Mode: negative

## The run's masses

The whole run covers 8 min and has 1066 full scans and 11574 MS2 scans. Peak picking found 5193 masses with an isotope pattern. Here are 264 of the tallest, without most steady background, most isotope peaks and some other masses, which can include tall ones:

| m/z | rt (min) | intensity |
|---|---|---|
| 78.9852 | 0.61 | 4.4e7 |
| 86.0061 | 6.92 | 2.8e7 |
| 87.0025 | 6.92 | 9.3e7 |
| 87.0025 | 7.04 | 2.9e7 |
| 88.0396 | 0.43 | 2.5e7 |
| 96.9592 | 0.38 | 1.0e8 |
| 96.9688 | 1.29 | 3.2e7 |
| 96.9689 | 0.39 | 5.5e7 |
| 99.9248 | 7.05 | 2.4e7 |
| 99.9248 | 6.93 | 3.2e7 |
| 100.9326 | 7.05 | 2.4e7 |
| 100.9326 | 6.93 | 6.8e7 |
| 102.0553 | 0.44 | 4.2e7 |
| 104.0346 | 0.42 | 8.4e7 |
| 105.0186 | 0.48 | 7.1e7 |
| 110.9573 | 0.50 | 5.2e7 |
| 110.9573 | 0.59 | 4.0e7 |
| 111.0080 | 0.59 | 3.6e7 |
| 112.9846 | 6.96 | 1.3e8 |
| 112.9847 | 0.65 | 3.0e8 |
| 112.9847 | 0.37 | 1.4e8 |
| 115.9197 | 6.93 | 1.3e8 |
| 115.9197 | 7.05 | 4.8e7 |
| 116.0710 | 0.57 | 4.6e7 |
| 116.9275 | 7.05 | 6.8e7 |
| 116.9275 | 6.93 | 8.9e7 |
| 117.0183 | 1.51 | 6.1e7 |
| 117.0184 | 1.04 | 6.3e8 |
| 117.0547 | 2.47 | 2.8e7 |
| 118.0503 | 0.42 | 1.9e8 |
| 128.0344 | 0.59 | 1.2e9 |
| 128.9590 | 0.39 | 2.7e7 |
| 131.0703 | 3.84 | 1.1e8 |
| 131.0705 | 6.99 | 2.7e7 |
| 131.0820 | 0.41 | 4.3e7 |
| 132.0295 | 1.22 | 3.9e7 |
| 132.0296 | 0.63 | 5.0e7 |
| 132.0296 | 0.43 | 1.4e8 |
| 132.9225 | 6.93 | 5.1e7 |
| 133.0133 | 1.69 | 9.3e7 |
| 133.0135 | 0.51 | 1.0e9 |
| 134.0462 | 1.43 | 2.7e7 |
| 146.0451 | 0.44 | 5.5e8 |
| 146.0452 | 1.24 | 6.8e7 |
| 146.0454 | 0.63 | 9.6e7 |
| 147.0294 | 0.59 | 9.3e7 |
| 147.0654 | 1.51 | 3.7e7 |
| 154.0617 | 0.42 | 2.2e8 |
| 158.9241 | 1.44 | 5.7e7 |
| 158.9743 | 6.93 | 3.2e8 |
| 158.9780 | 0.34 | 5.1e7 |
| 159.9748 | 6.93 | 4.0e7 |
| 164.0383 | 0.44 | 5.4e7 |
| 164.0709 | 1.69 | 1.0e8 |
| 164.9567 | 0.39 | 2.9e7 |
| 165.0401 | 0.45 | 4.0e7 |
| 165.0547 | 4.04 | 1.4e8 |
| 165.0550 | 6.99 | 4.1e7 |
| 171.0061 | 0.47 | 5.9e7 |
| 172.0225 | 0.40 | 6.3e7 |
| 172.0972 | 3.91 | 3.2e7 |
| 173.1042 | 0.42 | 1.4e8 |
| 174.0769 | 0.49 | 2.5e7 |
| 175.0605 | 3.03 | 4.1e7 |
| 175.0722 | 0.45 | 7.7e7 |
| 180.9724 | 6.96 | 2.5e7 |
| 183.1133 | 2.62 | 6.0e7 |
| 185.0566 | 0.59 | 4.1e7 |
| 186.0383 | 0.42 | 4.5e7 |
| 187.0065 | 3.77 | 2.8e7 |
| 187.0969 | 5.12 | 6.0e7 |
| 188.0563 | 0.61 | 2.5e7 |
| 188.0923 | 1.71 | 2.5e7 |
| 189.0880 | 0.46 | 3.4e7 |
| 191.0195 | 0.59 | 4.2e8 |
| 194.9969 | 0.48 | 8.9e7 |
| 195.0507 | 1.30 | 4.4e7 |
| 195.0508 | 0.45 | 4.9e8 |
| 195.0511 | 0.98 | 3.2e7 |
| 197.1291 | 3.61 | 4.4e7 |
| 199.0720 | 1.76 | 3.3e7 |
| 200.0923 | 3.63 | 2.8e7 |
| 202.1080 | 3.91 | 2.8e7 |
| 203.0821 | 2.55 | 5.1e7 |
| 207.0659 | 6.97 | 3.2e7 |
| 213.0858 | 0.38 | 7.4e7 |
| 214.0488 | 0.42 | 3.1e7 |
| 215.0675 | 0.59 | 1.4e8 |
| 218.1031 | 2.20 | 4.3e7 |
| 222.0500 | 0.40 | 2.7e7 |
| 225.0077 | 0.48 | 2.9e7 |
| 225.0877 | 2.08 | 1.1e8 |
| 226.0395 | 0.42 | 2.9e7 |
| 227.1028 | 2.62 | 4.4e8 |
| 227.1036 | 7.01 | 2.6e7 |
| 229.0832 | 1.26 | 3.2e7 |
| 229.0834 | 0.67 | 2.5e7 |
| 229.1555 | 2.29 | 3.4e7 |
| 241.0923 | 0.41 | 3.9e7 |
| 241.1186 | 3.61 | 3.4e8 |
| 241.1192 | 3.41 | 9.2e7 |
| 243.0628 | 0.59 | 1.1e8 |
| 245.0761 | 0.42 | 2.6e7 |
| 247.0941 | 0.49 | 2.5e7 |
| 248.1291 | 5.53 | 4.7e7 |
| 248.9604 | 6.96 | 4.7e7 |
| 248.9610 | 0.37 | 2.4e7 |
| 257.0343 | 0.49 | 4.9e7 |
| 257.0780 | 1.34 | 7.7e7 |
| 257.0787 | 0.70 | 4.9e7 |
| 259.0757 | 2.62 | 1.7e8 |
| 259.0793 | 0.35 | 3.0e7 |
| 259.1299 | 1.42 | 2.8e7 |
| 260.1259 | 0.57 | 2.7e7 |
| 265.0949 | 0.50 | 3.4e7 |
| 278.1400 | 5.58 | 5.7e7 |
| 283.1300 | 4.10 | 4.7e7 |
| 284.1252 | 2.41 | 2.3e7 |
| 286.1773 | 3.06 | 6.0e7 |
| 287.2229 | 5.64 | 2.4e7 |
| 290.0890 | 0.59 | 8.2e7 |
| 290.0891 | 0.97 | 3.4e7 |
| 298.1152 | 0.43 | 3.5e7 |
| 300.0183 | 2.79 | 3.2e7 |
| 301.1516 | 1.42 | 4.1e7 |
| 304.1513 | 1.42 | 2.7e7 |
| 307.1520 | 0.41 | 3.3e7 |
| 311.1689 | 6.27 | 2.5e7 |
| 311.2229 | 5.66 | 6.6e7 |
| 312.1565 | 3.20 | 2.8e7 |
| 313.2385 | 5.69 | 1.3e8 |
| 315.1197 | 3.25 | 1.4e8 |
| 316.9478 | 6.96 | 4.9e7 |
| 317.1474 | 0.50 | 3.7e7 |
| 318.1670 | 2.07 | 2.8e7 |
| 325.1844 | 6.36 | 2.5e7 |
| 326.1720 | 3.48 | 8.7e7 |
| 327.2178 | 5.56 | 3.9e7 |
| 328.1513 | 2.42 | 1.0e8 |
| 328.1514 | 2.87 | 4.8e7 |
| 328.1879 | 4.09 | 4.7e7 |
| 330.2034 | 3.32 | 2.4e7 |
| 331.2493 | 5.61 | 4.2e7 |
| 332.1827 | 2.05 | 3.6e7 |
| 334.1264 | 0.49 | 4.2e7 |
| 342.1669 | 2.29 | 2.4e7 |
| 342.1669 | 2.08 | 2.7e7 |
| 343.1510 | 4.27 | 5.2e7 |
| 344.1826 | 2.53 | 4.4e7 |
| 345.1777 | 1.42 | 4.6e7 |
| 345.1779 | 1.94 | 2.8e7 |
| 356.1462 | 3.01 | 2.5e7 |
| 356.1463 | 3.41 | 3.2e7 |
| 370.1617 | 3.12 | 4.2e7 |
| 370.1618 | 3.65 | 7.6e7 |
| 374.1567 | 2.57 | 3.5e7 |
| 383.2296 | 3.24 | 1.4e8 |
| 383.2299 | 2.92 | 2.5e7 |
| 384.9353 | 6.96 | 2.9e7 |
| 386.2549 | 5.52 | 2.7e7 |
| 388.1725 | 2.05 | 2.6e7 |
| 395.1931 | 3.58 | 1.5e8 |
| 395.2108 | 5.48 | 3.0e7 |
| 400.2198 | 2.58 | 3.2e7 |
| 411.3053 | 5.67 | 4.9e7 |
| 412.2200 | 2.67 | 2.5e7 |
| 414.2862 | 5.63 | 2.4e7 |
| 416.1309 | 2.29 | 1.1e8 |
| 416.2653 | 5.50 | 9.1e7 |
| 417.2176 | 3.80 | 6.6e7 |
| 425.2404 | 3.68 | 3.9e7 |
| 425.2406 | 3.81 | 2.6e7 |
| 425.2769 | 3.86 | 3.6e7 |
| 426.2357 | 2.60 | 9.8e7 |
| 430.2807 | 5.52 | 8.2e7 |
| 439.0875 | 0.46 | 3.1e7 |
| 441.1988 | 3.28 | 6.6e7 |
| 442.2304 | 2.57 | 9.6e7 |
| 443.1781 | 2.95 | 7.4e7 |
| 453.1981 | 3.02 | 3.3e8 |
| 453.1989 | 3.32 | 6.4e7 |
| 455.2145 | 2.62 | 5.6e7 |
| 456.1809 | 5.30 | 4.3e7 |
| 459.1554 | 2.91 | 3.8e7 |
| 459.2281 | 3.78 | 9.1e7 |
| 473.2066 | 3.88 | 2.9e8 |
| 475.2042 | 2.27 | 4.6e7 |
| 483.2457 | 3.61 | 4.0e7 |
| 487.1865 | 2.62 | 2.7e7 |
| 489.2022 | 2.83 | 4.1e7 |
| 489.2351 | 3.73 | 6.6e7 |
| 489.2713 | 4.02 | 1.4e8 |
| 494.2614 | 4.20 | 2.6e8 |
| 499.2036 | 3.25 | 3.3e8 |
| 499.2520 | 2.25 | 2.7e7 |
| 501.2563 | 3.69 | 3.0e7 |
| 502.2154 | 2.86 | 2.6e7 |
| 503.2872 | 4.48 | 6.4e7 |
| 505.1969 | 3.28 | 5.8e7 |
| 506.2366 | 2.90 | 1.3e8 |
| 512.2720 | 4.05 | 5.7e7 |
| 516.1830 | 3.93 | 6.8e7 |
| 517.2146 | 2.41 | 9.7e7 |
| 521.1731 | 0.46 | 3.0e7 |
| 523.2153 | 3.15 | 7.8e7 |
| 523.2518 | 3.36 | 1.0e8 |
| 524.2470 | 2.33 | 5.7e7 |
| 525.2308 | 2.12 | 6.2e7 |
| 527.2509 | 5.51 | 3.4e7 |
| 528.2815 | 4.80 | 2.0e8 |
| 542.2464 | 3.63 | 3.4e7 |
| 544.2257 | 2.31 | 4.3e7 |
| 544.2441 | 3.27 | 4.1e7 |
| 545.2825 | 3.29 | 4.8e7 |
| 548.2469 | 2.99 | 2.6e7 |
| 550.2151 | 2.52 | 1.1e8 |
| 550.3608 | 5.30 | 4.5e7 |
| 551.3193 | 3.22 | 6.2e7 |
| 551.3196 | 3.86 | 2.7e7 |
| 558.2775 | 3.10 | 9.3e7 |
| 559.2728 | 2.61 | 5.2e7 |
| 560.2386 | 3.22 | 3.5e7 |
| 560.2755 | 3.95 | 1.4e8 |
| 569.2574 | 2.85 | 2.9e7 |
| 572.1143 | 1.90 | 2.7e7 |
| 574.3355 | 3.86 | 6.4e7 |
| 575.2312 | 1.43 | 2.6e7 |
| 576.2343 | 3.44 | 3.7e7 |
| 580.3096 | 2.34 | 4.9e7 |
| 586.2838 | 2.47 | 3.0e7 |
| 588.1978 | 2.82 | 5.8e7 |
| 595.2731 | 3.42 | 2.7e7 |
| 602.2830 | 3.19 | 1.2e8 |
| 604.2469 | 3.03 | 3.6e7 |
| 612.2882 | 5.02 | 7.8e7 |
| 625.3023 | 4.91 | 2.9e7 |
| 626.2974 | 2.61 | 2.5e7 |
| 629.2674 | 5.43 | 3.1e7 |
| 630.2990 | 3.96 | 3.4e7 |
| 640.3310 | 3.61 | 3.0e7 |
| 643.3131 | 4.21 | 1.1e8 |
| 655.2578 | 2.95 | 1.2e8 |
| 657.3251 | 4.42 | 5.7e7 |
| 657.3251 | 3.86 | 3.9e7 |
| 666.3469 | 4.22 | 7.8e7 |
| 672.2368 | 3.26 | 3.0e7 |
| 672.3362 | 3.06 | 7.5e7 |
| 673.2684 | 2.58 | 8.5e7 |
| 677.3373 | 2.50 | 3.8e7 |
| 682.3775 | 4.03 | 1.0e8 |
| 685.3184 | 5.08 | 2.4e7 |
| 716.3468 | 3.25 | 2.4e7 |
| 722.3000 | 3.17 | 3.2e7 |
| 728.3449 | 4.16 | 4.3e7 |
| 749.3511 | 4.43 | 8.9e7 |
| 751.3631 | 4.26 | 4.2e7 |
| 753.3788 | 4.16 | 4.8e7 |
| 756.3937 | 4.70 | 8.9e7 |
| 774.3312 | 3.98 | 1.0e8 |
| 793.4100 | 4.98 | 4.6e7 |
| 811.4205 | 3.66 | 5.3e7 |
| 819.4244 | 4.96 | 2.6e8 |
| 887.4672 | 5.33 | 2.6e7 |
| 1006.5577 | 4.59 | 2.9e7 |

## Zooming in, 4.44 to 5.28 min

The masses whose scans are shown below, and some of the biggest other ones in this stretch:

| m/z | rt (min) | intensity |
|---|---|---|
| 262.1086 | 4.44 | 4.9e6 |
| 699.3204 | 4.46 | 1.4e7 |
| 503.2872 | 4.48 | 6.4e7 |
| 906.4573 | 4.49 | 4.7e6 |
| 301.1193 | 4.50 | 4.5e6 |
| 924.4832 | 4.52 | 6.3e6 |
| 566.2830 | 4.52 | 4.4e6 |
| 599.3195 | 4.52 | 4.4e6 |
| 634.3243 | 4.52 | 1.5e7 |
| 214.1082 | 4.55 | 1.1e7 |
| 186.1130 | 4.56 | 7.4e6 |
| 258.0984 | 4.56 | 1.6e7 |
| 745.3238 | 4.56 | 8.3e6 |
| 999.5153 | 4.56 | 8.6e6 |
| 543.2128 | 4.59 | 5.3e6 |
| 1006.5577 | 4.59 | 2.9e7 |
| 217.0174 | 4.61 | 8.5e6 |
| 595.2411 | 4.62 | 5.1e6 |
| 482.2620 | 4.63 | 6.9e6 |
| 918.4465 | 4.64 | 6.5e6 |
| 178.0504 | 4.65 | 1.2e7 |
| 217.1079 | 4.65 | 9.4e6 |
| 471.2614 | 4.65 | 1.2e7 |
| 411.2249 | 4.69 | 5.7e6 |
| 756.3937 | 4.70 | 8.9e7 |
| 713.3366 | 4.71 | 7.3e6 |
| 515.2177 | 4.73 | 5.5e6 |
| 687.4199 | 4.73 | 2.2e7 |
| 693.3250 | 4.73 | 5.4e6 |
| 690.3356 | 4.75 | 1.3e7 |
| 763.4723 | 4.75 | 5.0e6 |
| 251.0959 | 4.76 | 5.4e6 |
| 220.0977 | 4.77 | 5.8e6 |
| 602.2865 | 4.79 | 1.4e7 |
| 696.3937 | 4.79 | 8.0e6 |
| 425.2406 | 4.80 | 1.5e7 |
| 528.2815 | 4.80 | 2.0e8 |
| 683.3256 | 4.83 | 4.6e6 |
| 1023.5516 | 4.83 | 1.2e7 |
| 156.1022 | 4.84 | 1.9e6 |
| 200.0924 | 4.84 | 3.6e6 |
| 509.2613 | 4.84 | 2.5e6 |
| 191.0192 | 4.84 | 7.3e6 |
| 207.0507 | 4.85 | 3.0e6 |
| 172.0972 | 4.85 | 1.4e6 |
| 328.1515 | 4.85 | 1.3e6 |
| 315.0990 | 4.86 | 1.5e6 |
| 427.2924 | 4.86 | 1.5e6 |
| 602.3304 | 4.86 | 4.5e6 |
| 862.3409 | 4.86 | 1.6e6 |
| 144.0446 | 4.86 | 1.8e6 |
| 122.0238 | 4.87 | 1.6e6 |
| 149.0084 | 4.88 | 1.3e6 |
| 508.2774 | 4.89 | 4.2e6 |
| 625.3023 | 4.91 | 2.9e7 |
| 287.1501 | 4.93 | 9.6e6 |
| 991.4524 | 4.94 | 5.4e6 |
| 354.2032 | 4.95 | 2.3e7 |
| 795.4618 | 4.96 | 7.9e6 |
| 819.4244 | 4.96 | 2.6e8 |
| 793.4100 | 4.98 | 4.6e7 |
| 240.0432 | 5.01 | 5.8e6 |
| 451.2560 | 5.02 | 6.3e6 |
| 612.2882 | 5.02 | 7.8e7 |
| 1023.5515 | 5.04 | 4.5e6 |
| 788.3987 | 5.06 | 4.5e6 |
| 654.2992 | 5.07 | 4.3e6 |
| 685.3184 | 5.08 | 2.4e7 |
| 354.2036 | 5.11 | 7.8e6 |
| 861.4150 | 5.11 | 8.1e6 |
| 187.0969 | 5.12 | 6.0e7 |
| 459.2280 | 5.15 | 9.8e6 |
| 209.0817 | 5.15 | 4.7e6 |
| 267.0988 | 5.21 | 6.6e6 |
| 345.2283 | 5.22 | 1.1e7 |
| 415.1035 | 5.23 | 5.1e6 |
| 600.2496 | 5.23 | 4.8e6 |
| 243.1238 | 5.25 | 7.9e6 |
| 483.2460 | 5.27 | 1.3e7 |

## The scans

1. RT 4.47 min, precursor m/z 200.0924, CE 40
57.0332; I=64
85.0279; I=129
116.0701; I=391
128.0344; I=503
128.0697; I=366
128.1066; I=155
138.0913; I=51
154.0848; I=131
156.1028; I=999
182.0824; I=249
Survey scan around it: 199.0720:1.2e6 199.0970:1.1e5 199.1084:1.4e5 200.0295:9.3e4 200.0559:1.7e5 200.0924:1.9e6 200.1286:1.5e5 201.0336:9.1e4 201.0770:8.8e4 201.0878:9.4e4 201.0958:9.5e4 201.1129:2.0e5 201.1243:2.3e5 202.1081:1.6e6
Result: The ion is C9H14NO4-. (p = 1.00). Class: Carboxylic acids and derivatives.
Annotated peaks: 57.0332: C3H5O-; 85.0279: C4H5O2-; 116.0701: C5H10NO2- (C4H4O2 lost); 128.0344: C5H6NO3- (C4H8O lost); 128.0697: C6H10NO2- (C3H4O2 lost); 128.1066: C7H14NO- (C2O3 lost); 138.0913: C8H12NO- (CH2O3 lost); 154.0848: C8H12NO2- (CH2O2 lost); 156.1028: C8H14NO2- (CO2 lost)

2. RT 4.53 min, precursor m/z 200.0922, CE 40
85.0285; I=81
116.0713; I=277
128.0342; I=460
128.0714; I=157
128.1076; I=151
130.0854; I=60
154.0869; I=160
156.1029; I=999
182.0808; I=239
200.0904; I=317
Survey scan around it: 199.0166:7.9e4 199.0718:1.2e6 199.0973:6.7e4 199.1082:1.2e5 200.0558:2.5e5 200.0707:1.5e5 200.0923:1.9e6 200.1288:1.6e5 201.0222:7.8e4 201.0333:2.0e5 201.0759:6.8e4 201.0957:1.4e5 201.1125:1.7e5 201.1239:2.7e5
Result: The ion is C9H14NO4-. (p = 1.00). Class: Carboxylic acids and derivatives.
Annotated peaks: 85.0285: C4H5O2-; 116.0713: C5H10NO2- (C4H4O2 lost); 128.0342: C5H6NO3- (C4H8O lost); 128.0714: C6H10NO2- (C3H4O2 lost); 128.1076: C7H14NO- (C2O3 lost); 130.0854: C6H12NO2- (C3H2O2 lost); 154.0869: C8H12NO2- (CH2O2 lost); 156.1029: C8H14NO2- (CO2 lost); 182.0808: C9H12NO3- (H2O lost); 200.0904: C9H14NO4- precursor

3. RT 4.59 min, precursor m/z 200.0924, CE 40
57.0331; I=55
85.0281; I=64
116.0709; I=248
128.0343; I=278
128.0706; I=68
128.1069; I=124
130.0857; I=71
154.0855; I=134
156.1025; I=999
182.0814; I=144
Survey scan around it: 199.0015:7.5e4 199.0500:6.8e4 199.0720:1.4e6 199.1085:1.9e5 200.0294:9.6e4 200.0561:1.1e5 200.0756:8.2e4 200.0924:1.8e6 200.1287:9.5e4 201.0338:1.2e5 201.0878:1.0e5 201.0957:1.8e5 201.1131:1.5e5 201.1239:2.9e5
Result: The ion is C9H14NO4-. (p = 1.00). Class: Carboxylic acids and derivatives.
Annotated peaks: 57.0331: C3H5O-; 85.0281: C4H5O2-; 116.0709: C5H10NO2- (C4H4O2 lost); 128.0343: C5H6NO3- (C4H8O lost); 128.0706: C6H10NO2- (C3H4O2 lost); 128.1069: C7H14NO- (C2O3 lost); 130.0857: C6H12NO2- (C3H2O2 lost); 154.0855: C8H12NO2- (CH2O2 lost); 156.1025: C8H14NO2- (CO2 lost); 182.0814: C9H12NO3- (H2O lost)

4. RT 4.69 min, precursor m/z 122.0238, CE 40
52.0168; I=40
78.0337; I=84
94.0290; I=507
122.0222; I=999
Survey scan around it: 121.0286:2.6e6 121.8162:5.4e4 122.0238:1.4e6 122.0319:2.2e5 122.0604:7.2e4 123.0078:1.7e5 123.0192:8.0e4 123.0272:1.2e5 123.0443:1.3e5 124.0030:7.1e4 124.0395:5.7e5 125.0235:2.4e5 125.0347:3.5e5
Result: Ion C6H4NO2-, likely [M-H]- of C6H5NO2; structure open. This scan alone may not settle the call. (p = 0.91).
Possible structures for C6H5NO2 [M-H]- (probability): Isonicotinic acid, O=C(O)c1ccncc1: 21%; nicotinic acid, O=C(O)c1cccnc1: 9%; 1,4-dihydrofuro[3,4-b]pyrrol-6-one, O=C1OCc2cc[nH]c21: 9%; 2-hydroxy-4-iminocyclohexa-2,5-dien-1-one, N=C1C=CC(=O)C(O)=C1: 5%; 1H-pyrrole-2,5-dicarbaldehyde, O=Cc1ccc(C=O)[nH]1: 5%; something else: 51%
Annotated peaks: 78.0337: C5H4N- (CO2 lost); 94.0290: C5H4NO- (CO lost); 122.0222: C6H4NO2- precursor

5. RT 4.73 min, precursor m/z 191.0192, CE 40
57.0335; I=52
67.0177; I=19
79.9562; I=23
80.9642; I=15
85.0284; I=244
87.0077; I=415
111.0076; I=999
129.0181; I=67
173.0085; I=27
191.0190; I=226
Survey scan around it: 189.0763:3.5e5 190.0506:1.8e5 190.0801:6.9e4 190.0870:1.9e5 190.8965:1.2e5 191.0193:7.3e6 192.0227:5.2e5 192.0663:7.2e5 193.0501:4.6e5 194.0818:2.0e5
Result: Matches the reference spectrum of Citric acid. Formula C6H8O7, ion [M-H]-, structure C(O)(CC(=O)O)(CC(=O)O)C(=O)O. Belongs to Carboxylic acids and derivatives.
Annotated peaks: 57.0335: C3H5O-; 85.0284: C4H5O2-; 87.0077: C3H3O3-; 111.0076: C5H3O3- (CH4O4 lost); 129.0181: C5H5O4- (CH2O3 lost); 173.0085: C6H5O6- (H2O lost); 191.0190: C6H7O7- precursor

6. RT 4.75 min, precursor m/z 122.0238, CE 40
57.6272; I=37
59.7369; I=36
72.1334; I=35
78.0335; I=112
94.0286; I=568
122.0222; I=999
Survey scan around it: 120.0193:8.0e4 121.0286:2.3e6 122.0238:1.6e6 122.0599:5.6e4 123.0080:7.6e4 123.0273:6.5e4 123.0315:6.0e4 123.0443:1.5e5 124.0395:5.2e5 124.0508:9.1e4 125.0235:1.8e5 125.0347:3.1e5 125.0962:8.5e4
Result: Ion C6H4NO2-, likely [M-H]- of C6H5NO2; structure open. (p = 0.99).
Possible structures for C6H5NO2 [M-H]- (probability): Isonicotinic acid, O=C(O)c1ccncc1: 24%; nicotinic acid, O=C(O)c1cccnc1: 10%; 1,4-dihydrofuro[3,4-b]pyrrol-6-one, O=C1OCc2cc[nH]c21: 10%; 2-hydroxy-4-iminocyclohexa-2,5-dien-1-one, N=C1C=CC(=O)C(O)=C1: 6%; 1H-pyrrole-2,5-dicarbaldehyde, O=Cc1ccc(C=O)[nH]1: 5%; something else: 45%
Annotated peaks: 78.0335: C5H4N- (CO2 lost); 94.0286: C5H4NO- (CO lost)

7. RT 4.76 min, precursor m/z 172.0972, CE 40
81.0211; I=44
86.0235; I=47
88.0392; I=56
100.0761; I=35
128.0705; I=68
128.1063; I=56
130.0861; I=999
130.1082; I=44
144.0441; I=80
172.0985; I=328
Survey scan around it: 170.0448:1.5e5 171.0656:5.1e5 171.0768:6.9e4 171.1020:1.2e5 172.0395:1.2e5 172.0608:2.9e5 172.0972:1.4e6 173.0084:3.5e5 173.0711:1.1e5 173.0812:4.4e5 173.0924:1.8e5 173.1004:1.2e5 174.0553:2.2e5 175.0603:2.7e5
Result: Ion C8H14NO3-, likely [M-H]- of C8H15NO3; structure open. (p = 0.99). Class: Carboxylic acids and derivatives.
Possible structures for C8H15NO3 [M-H]- (probability): N-acetyl-l-leucine, CC(=O)NC(CC(C)C)C(=O)O: 18%; N-Acetyl-allo-isoleucine, CCC(C)C(NC(C)=O)C(=O)O: 7%; N-acetyl-d-norleucine, CCCCC(NC(C)=O)C(=O)O: 4%; something else: 71%
Annotated peaks: 86.0235: C3H4NO2- (C5H10O lost); 88.0392: C3H6NO2- (C5H8O lost); 128.0705: C6H10NO2- (C2H4O lost); 128.1063: C7H14NO- (CO2 lost); 130.0861: C6H12NO2- (C2H2O lost); 172.0985: C8H14NO3- precursor

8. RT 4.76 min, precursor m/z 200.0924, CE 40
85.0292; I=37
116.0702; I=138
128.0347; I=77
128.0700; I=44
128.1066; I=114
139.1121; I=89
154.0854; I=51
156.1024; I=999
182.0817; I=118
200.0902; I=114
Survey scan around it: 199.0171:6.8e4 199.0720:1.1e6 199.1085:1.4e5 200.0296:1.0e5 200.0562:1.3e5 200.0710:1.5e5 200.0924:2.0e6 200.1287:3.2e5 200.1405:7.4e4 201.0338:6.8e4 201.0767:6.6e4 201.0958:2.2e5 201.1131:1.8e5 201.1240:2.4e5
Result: The ion is C9H14NO4-. (p = 1.00). Class: Carboxylic acids and derivatives.
Annotated peaks: 116.0702: C5H10NO2- (C4H4O2 lost); 128.0347: C5H6NO3- (C4H8O lost); 128.0700: C6H10NO2- (C3H4O2 lost); 128.1066: C7H14NO- (C2O3 lost); 154.0854: C8H12NO2- (CH2O2 lost); 156.1024: C8H14NO2- (CO2 lost); 182.0817: C9H12NO3- (H2O lost); 200.0902: C9H14NO4- precursor

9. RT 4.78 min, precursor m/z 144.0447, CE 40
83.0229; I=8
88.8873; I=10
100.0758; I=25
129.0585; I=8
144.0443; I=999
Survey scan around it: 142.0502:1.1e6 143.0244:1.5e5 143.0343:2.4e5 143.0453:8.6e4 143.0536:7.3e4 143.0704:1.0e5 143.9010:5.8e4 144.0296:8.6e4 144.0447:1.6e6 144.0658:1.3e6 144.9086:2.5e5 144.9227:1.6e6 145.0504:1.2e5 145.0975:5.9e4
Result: Tentative composition C9H6NO-. This scan alone may not settle the call.

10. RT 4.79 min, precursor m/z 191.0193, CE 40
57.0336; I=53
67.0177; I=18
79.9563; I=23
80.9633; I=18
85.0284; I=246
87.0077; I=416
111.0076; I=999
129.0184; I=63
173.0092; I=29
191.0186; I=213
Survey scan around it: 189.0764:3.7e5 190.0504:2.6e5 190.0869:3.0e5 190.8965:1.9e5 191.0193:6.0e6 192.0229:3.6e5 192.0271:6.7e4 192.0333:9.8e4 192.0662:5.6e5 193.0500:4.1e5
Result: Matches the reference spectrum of Citric acid. Formula C6H8O7, ion [M-H]-, structure O=C(O)CC(O)(CC(=O)O)C(=O)O. Belongs to Carboxylic acids and derivatives.
Annotated peaks: 57.0336: C3H5O-; 85.0284: C4H5O2-; 87.0077: C3H3O3-; 111.0076: C5H3O3- (CH4O4 lost); 129.0184: C5H5O4- (CH2O3 lost); 191.0186: C6H7O7- precursor

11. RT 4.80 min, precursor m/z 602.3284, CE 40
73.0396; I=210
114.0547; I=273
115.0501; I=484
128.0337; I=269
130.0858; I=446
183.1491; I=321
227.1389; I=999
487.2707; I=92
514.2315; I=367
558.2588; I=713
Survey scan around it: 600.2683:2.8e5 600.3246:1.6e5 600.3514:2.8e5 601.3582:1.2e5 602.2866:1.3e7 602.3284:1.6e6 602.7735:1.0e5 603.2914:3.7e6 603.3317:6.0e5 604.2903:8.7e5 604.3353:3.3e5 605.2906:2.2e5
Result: By mass alone: 114.0547 C5H8NO2-, 73.0396 C2H5N2O-. Tentative formulas, best first: C28H48N3O11- 0.14. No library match. The spectrum may be mixed.

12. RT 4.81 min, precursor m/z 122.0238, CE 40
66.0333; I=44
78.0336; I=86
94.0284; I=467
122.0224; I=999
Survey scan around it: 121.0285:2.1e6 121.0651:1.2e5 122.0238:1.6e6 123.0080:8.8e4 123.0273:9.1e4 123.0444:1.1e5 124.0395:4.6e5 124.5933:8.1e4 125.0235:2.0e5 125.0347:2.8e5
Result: Ion C6H4NO2-, likely [M-H]- of C6H5NO2; structure open. (p = 0.99).
Possible structures for C6H5NO2 [M-H]- (probability): Isonicotinic acid, O=C(O)c1ccncc1: 24%; nicotinic acid, O=C(O)c1cccnc1: 10%; 1,4-dihydrofuro[3,4-b]pyrrol-6-one, O=C1OCc2cc[nH]c21: 10%; 2-hydroxy-4-iminocyclohexa-2,5-dien-1-one, N=C1C=CC(=O)C(O)=C1: 6%; 1H-pyrrole-2,5-dicarbaldehyde, O=Cc1ccc(C=O)[nH]1: 5%; something else: 45%
Annotated peaks: 66.0333: C4H4N- (C2O2 lost); 78.0336: C5H4N- (CO2 lost); 94.0284: C5H4NO- (CO lost); 122.0224: C6H4NO2- precursor

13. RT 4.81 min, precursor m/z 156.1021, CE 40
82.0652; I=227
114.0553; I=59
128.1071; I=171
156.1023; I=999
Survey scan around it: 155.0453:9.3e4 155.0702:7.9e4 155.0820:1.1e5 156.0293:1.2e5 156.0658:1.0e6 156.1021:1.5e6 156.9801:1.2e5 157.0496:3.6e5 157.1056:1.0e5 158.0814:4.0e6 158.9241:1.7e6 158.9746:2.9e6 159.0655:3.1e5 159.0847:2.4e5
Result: The ion is C8H14NO2-. (p = 0.91).
Annotated peaks: 82.0652: C5H8N- (C3H6O2 lost); 114.0553: C5H8NO2- (C3H6 lost); 128.1071: C7H14NO- (CO lost); 156.1023: C8H14NO2- precursor

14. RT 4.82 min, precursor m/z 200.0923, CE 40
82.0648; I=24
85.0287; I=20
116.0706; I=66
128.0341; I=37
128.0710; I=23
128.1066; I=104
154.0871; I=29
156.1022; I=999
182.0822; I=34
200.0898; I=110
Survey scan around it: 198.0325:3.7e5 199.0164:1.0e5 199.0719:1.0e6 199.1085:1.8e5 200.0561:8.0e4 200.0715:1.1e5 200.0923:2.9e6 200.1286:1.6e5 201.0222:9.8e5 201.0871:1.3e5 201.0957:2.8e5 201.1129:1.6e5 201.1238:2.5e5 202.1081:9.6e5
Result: The ion is C9H14NO4-. (p = 1.00). Class: Carboxylic acids and derivatives.
Annotated peaks: 116.0706: C5H10NO2- (C4H4O2 lost); 128.1066: C7H14NO- (C2O3 lost); 156.1022: C8H14NO2- (CO2 lost); 200.0898: C9H14NO4- precursor

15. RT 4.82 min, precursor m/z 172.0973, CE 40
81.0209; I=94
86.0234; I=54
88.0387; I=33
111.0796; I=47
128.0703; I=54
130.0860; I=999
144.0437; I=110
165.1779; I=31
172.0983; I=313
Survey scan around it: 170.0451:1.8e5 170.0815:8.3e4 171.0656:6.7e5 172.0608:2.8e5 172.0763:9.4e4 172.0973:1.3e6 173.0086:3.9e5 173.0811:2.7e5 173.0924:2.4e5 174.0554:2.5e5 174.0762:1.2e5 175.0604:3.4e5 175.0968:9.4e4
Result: Ion C8H14NO3-, likely [M-H]- of C8H15NO3; structure open. (p = 0.98). Class: Carboxylic acids and derivatives.
Possible structures for C8H15NO3 [M-H]- (probability): N-acetyl-l-leucine, CC(=O)NC(CC(C)C)C(=O)O: 18%; N-Acetyl-allo-isoleucine, CCC(C)C(NC(C)=O)C(=O)O: 7%; N-acetyl-d-norleucine, CCCCC(NC(C)=O)C(=O)O: 4%; something else: 71%
Annotated peaks: 86.0234: C3H4NO2- (C5H10O lost); 111.0796: C7H11O- (CH3NO2 lost); 128.0703: C6H10NO2- (C2H4O lost); 130.0860: C6H12NO2- (C2H2O lost); 172.0983: C8H14NO3- precursor

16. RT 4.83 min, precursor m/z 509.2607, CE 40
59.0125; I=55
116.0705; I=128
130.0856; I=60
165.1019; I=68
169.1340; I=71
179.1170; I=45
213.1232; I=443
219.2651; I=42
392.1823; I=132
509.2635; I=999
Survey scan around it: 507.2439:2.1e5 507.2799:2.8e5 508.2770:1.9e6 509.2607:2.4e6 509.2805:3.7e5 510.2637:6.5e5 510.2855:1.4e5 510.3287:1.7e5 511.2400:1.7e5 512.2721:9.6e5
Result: By mass alone: 116.0705 C5H10NO2-, 59.0125 C2H3O2-. Tentative formulas, best first: C24H37N4O8- 0.09. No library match.

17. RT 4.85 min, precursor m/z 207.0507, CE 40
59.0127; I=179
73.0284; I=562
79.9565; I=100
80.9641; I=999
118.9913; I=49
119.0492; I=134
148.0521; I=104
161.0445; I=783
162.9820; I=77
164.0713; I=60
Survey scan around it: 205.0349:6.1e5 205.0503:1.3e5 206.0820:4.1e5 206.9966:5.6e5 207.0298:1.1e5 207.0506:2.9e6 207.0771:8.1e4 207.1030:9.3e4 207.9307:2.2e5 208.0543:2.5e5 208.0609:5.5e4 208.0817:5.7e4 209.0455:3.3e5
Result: The ion is C7H11O7-. (p = 0.99).
Annotated peaks: 59.0127: C2H3O2-; 73.0284: C3H5O2-; 161.0445: C6H9O5- (CH2O2 lost)

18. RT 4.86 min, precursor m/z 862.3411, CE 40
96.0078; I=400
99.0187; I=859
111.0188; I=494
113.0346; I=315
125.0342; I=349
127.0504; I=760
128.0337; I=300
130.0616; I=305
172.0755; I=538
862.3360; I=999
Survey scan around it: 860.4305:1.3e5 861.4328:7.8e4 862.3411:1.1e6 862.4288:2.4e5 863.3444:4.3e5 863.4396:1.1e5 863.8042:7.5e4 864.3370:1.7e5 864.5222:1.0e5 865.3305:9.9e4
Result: No formula scored well. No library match.

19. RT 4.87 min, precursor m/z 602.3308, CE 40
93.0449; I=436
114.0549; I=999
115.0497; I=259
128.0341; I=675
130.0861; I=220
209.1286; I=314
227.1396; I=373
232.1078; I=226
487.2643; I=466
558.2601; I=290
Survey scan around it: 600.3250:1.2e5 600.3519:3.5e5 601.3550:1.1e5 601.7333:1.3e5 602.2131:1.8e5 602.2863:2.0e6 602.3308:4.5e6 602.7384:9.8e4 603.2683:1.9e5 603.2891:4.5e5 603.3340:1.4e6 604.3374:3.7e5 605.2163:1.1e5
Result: By mass alone: 128.0341 C5H6NO3-, 115.0497 C4H7N2O2-, 114.0549 C5H8NO2-. No formula scored well. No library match.

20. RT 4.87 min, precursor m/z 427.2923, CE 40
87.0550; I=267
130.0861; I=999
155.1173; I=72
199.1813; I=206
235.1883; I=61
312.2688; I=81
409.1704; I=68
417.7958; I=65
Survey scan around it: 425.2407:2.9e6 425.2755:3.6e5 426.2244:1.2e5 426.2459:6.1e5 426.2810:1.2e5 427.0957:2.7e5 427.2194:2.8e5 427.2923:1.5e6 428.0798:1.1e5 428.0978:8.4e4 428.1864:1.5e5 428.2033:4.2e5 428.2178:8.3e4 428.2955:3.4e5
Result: By mass alone: 87.0550 C3H7N2O-. Tentative formulas, best first: C21H39N4O5- 0.19; C26H39N2O3- 0.09. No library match.

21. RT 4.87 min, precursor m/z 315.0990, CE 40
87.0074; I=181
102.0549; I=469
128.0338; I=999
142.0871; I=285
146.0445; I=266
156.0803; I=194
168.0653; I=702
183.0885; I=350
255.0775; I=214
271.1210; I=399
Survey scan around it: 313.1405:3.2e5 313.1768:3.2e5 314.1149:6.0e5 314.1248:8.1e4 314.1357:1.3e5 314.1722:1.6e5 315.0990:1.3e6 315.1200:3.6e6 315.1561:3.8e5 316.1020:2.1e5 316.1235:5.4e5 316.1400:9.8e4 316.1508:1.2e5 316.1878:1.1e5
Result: By mass alone: 156.0803 C11H10N-, 142.0871 C7H12NO2-, 102.0549 C4H8NO2-, 87.0074 C3H3O3-. Tentative formulas, best first: C16H15N2O5- 0.42. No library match. The spectrum may be mixed.

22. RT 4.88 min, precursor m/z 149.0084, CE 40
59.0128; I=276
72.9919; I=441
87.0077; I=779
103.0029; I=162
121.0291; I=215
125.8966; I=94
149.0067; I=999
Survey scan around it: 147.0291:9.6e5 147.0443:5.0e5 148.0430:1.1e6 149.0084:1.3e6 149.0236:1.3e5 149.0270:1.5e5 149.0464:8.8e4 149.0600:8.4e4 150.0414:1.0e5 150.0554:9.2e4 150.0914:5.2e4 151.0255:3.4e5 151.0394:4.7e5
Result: The ion is C4H5O6-. (p = 1.00). Class: Organooxygen compounds.
Annotated peaks: 59.0128: C2H3O2- (C2H2O4 lost); 72.9919: C2HO3- (C2H4O3 lost); 87.0077: C3H3O3- (CH2O3 lost); 103.0029: C3H3O4- (CH2O2 lost); 149.0067: C4H5O6- precursor

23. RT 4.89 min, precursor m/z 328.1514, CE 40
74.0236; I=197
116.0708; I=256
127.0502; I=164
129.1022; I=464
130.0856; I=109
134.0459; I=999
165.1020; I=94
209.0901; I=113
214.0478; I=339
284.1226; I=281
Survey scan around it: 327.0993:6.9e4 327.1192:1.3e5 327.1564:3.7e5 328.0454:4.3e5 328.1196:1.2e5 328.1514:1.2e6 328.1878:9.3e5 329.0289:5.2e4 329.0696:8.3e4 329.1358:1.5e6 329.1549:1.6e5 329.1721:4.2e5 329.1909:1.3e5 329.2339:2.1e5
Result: Tentative composition C14H22N3O6-. This spectrum alone may not be enough to confirm it. (p = 0.69) The spectrum may be mixed.
Annotated peaks: 74.0236: C2H4NO2-; 116.0708: C5H10NO2-; 127.0502: C5H7N2O2-; 129.1022: C6H13N2O-; 130.0856: C6H12NO2-; 134.0459: C4H8NO4-; 165.1020: C9H13N2O-; 209.0901: C10H13N2O3-; 214.0478: C12H8NO3-; 284.1226: C12H18N3O5- (C2H4O lost)

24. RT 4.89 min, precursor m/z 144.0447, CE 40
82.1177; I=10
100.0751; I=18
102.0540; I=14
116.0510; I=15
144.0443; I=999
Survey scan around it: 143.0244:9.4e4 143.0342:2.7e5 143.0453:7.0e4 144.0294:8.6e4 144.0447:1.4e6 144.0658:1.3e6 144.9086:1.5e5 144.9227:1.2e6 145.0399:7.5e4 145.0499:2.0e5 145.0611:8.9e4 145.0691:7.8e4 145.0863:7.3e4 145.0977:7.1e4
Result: Tentative composition C9H6NO-. The spectrum may be mixed.

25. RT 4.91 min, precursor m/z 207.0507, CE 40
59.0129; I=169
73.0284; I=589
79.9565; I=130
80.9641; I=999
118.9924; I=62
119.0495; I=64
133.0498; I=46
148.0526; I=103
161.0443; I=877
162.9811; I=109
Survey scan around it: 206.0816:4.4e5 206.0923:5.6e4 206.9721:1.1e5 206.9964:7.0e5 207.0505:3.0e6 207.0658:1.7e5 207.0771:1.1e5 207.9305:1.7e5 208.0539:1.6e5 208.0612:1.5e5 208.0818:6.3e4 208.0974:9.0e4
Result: The ion is C7H11O7-. (p = 0.99).
Annotated peaks: 59.0129: C2H3O2-; 73.0284: C3H5O2-; 133.0498: C5H9O4- (C2H2O3 lost); 161.0443: C6H9O5- (CH2O2 lost)

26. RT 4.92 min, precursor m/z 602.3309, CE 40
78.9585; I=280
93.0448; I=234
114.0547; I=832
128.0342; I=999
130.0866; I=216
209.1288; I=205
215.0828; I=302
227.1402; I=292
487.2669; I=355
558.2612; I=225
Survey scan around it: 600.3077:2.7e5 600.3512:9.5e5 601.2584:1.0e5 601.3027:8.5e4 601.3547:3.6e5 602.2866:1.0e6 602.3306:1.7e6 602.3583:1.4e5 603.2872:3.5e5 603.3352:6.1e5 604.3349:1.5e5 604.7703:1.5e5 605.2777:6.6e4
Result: By mass alone: 128.0342 C5H6NO3-. No formula scored well. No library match.

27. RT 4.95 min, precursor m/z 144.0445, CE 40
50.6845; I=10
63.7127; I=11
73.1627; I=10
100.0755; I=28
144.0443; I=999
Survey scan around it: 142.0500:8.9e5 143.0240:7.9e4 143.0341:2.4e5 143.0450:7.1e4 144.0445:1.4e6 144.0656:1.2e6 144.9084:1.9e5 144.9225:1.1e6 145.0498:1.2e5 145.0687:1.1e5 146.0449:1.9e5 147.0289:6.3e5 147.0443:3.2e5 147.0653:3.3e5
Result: Tentative composition C9H6NO-. This scan alone may not settle the call.

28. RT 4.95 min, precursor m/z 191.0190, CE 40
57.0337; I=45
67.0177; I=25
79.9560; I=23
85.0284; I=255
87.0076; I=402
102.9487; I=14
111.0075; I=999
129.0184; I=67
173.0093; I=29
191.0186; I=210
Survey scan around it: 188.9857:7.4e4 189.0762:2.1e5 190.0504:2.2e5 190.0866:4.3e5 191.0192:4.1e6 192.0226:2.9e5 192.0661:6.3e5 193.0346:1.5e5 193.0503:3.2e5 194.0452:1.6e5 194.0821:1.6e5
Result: Level 2: Citric acid | C6H8O7 | [M-H]- | C(=O)(O)CC(O)(CC(=O)O)C(=O)O. Compound class: Organic acids and derivatives > Carboxylic acids and derivatives.
Annotated peaks: 57.0337: C3H5O-; 85.0284: C4H5O2-; 87.0076: C3H3O3-; 111.0075: C5H3O3- (CH4O4 lost); 129.0184: C5H5O4- (CH2O3 lost); 191.0186: C6H7O7- precursor

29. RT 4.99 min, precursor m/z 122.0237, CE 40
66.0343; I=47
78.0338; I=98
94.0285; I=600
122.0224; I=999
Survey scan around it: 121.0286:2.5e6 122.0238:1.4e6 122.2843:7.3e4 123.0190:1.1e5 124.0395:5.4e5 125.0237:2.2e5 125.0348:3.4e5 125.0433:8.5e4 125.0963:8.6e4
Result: Ion C6H4NO2-, likely [M-H]- of C6H5NO2; structure open. (p = 0.99).
Possible structures for C6H5NO2 [M-H]- (probability): Isonicotinic acid, O=C(O)c1ccncc1: 24%; nicotinic acid, O=C(O)c1cccnc1: 10%; 1,4-dihydrofuro[3,4-b]pyrrol-6-one, O=C1OCc2cc[nH]c21: 10%; 2-hydroxy-4-iminocyclohexa-2,5-dien-1-one, N=C1C=CC(=O)C(O)=C1: 6%; 1H-pyrrole-2,5-dicarbaldehyde, O=Cc1ccc(C=O)[nH]1: 5%; something else: 45%
Annotated peaks: 66.0343: C4H4N- (C2O2 lost); 78.0338: C5H4N- (CO2 lost); 94.0285: C5H4NO- (CO lost); 122.0224: C6H4NO2- precursor

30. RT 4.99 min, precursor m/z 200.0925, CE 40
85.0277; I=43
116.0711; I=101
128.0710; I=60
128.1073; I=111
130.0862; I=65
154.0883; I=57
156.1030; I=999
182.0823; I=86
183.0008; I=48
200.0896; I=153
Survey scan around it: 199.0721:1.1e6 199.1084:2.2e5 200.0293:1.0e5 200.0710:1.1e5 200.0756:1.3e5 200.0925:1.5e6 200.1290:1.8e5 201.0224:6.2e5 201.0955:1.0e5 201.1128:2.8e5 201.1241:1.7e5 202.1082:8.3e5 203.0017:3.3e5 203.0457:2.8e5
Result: The ion is C9H14NO4-. (p = 1.00). Class: Carboxylic acids and derivatives.
Annotated peaks: 85.0277: C4H5O2-; 116.0711: C5H10NO2- (C4H4O2 lost); 128.0710: C6H10NO2- (C3H4O2 lost); 128.1073: C7H14NO- (C2O3 lost); 130.0862: C6H12NO2- (C3H2O2 lost); 156.1030: C8H14NO2- (CO2 lost); 200.0896: C9H14NO4- precursor

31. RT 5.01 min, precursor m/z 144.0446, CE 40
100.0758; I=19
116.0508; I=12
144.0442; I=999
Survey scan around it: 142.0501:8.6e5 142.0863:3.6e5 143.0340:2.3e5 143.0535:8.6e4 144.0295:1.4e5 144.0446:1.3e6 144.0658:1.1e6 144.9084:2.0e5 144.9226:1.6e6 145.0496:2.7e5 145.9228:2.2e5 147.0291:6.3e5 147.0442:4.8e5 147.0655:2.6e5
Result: Tentative composition C9H6NO-.

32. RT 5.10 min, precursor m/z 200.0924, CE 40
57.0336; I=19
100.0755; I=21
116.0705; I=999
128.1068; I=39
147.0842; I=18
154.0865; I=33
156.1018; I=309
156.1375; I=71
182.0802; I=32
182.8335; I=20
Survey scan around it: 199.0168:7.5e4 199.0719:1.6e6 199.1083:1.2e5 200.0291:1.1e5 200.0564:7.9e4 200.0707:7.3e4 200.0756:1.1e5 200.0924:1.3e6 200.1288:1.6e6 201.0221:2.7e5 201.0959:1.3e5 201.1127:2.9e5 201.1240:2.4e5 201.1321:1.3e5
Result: The ion is C9H14NO4-. (p = 1.00). Class: Carboxylic acids and derivatives.
Annotated peaks: 116.0705: C5H10NO2- (C4H4O2 lost); 156.1018: C8H14NO2- (CO2 lost)

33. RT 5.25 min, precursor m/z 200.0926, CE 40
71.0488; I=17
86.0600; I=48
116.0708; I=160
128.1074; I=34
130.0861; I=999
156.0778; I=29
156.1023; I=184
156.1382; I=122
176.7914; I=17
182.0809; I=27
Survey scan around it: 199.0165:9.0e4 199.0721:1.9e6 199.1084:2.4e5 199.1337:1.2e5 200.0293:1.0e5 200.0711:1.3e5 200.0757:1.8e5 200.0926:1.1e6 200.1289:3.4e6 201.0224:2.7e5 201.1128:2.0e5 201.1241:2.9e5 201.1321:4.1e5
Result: The ion is C9H14NO4-. (p = 1.00). Class: Carboxylic acids and derivatives.
Annotated peaks: 86.0600: C4H8NO-; 116.0708: C5H10NO2- (C4H4O2 lost); 130.0861: C6H12NO2- (C3H2O2 lost); 156.1023: C8H14NO2- (CO2 lost)

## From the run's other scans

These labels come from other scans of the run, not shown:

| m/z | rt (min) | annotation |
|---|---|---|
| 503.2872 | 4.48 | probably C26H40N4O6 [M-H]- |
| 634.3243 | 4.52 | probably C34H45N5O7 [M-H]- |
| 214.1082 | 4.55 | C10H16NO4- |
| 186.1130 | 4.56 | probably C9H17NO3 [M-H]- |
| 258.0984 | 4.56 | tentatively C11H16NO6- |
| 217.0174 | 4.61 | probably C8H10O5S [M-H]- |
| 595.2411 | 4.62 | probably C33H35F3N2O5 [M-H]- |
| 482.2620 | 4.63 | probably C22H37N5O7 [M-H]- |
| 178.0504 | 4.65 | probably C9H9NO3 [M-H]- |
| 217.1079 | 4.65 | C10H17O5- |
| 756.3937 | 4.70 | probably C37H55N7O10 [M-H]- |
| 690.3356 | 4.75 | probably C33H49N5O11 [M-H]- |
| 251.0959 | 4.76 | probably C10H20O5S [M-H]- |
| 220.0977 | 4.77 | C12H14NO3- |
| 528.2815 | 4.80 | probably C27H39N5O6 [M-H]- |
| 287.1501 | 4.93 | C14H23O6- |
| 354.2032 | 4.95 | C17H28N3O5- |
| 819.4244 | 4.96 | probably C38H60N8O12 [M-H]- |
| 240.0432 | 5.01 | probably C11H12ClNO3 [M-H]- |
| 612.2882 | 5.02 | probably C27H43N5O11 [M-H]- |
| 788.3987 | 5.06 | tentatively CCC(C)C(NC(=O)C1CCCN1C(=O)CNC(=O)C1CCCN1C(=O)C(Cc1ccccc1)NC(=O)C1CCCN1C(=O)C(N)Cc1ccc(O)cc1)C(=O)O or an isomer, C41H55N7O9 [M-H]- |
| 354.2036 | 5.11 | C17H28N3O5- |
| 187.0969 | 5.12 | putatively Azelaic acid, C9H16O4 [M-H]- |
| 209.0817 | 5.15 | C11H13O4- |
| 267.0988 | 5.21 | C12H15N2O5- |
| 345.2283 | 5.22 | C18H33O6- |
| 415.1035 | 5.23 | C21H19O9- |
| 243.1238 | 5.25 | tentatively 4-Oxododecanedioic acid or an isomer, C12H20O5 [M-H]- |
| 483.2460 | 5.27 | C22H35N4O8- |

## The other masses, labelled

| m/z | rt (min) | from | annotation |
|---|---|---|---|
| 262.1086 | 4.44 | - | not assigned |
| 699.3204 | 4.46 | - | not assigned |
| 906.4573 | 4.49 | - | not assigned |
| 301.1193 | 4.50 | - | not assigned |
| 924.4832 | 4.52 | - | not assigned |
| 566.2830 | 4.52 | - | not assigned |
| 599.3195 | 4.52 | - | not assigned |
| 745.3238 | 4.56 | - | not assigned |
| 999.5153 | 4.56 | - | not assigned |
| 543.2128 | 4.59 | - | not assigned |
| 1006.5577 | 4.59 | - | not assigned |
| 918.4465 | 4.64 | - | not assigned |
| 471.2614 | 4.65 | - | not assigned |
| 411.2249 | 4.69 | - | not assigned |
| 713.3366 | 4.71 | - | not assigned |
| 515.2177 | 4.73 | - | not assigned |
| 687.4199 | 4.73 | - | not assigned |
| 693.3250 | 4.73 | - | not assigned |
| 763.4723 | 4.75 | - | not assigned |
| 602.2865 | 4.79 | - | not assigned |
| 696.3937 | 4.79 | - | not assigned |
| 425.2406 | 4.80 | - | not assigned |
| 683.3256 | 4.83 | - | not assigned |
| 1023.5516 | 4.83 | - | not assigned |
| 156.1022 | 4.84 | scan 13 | C8H14NO2- |
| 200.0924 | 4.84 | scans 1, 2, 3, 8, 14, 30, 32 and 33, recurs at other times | C9H14NO4- (perhaps background, or a peak's tail) |
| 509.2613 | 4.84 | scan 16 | not assigned |
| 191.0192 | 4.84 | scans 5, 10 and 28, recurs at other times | putatively Citric acid, C6H8O7 [M-H]- (perhaps background, or a peak's tail) |
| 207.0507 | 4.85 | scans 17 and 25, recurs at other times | C7H11O7- (perhaps background, or a peak's tail) |
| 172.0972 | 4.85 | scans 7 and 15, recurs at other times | probably C8H15NO3 [M-H]- (perhaps background, or a peak's tail) |
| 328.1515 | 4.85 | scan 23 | tentatively C14H22N3O6- (the spectrum may be mixed) |
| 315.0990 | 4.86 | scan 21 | not assigned |
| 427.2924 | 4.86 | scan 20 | not assigned |
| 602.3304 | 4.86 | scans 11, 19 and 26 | not assigned |
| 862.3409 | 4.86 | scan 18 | not assigned |
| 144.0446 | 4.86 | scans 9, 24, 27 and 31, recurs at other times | tentatively C9H6NO- (perhaps background, or a peak's tail) |
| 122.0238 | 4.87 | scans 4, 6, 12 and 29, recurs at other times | probably C6H5NO2 [M-H]- (perhaps background, or a peak's tail) |
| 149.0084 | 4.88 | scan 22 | C4H5O6- |
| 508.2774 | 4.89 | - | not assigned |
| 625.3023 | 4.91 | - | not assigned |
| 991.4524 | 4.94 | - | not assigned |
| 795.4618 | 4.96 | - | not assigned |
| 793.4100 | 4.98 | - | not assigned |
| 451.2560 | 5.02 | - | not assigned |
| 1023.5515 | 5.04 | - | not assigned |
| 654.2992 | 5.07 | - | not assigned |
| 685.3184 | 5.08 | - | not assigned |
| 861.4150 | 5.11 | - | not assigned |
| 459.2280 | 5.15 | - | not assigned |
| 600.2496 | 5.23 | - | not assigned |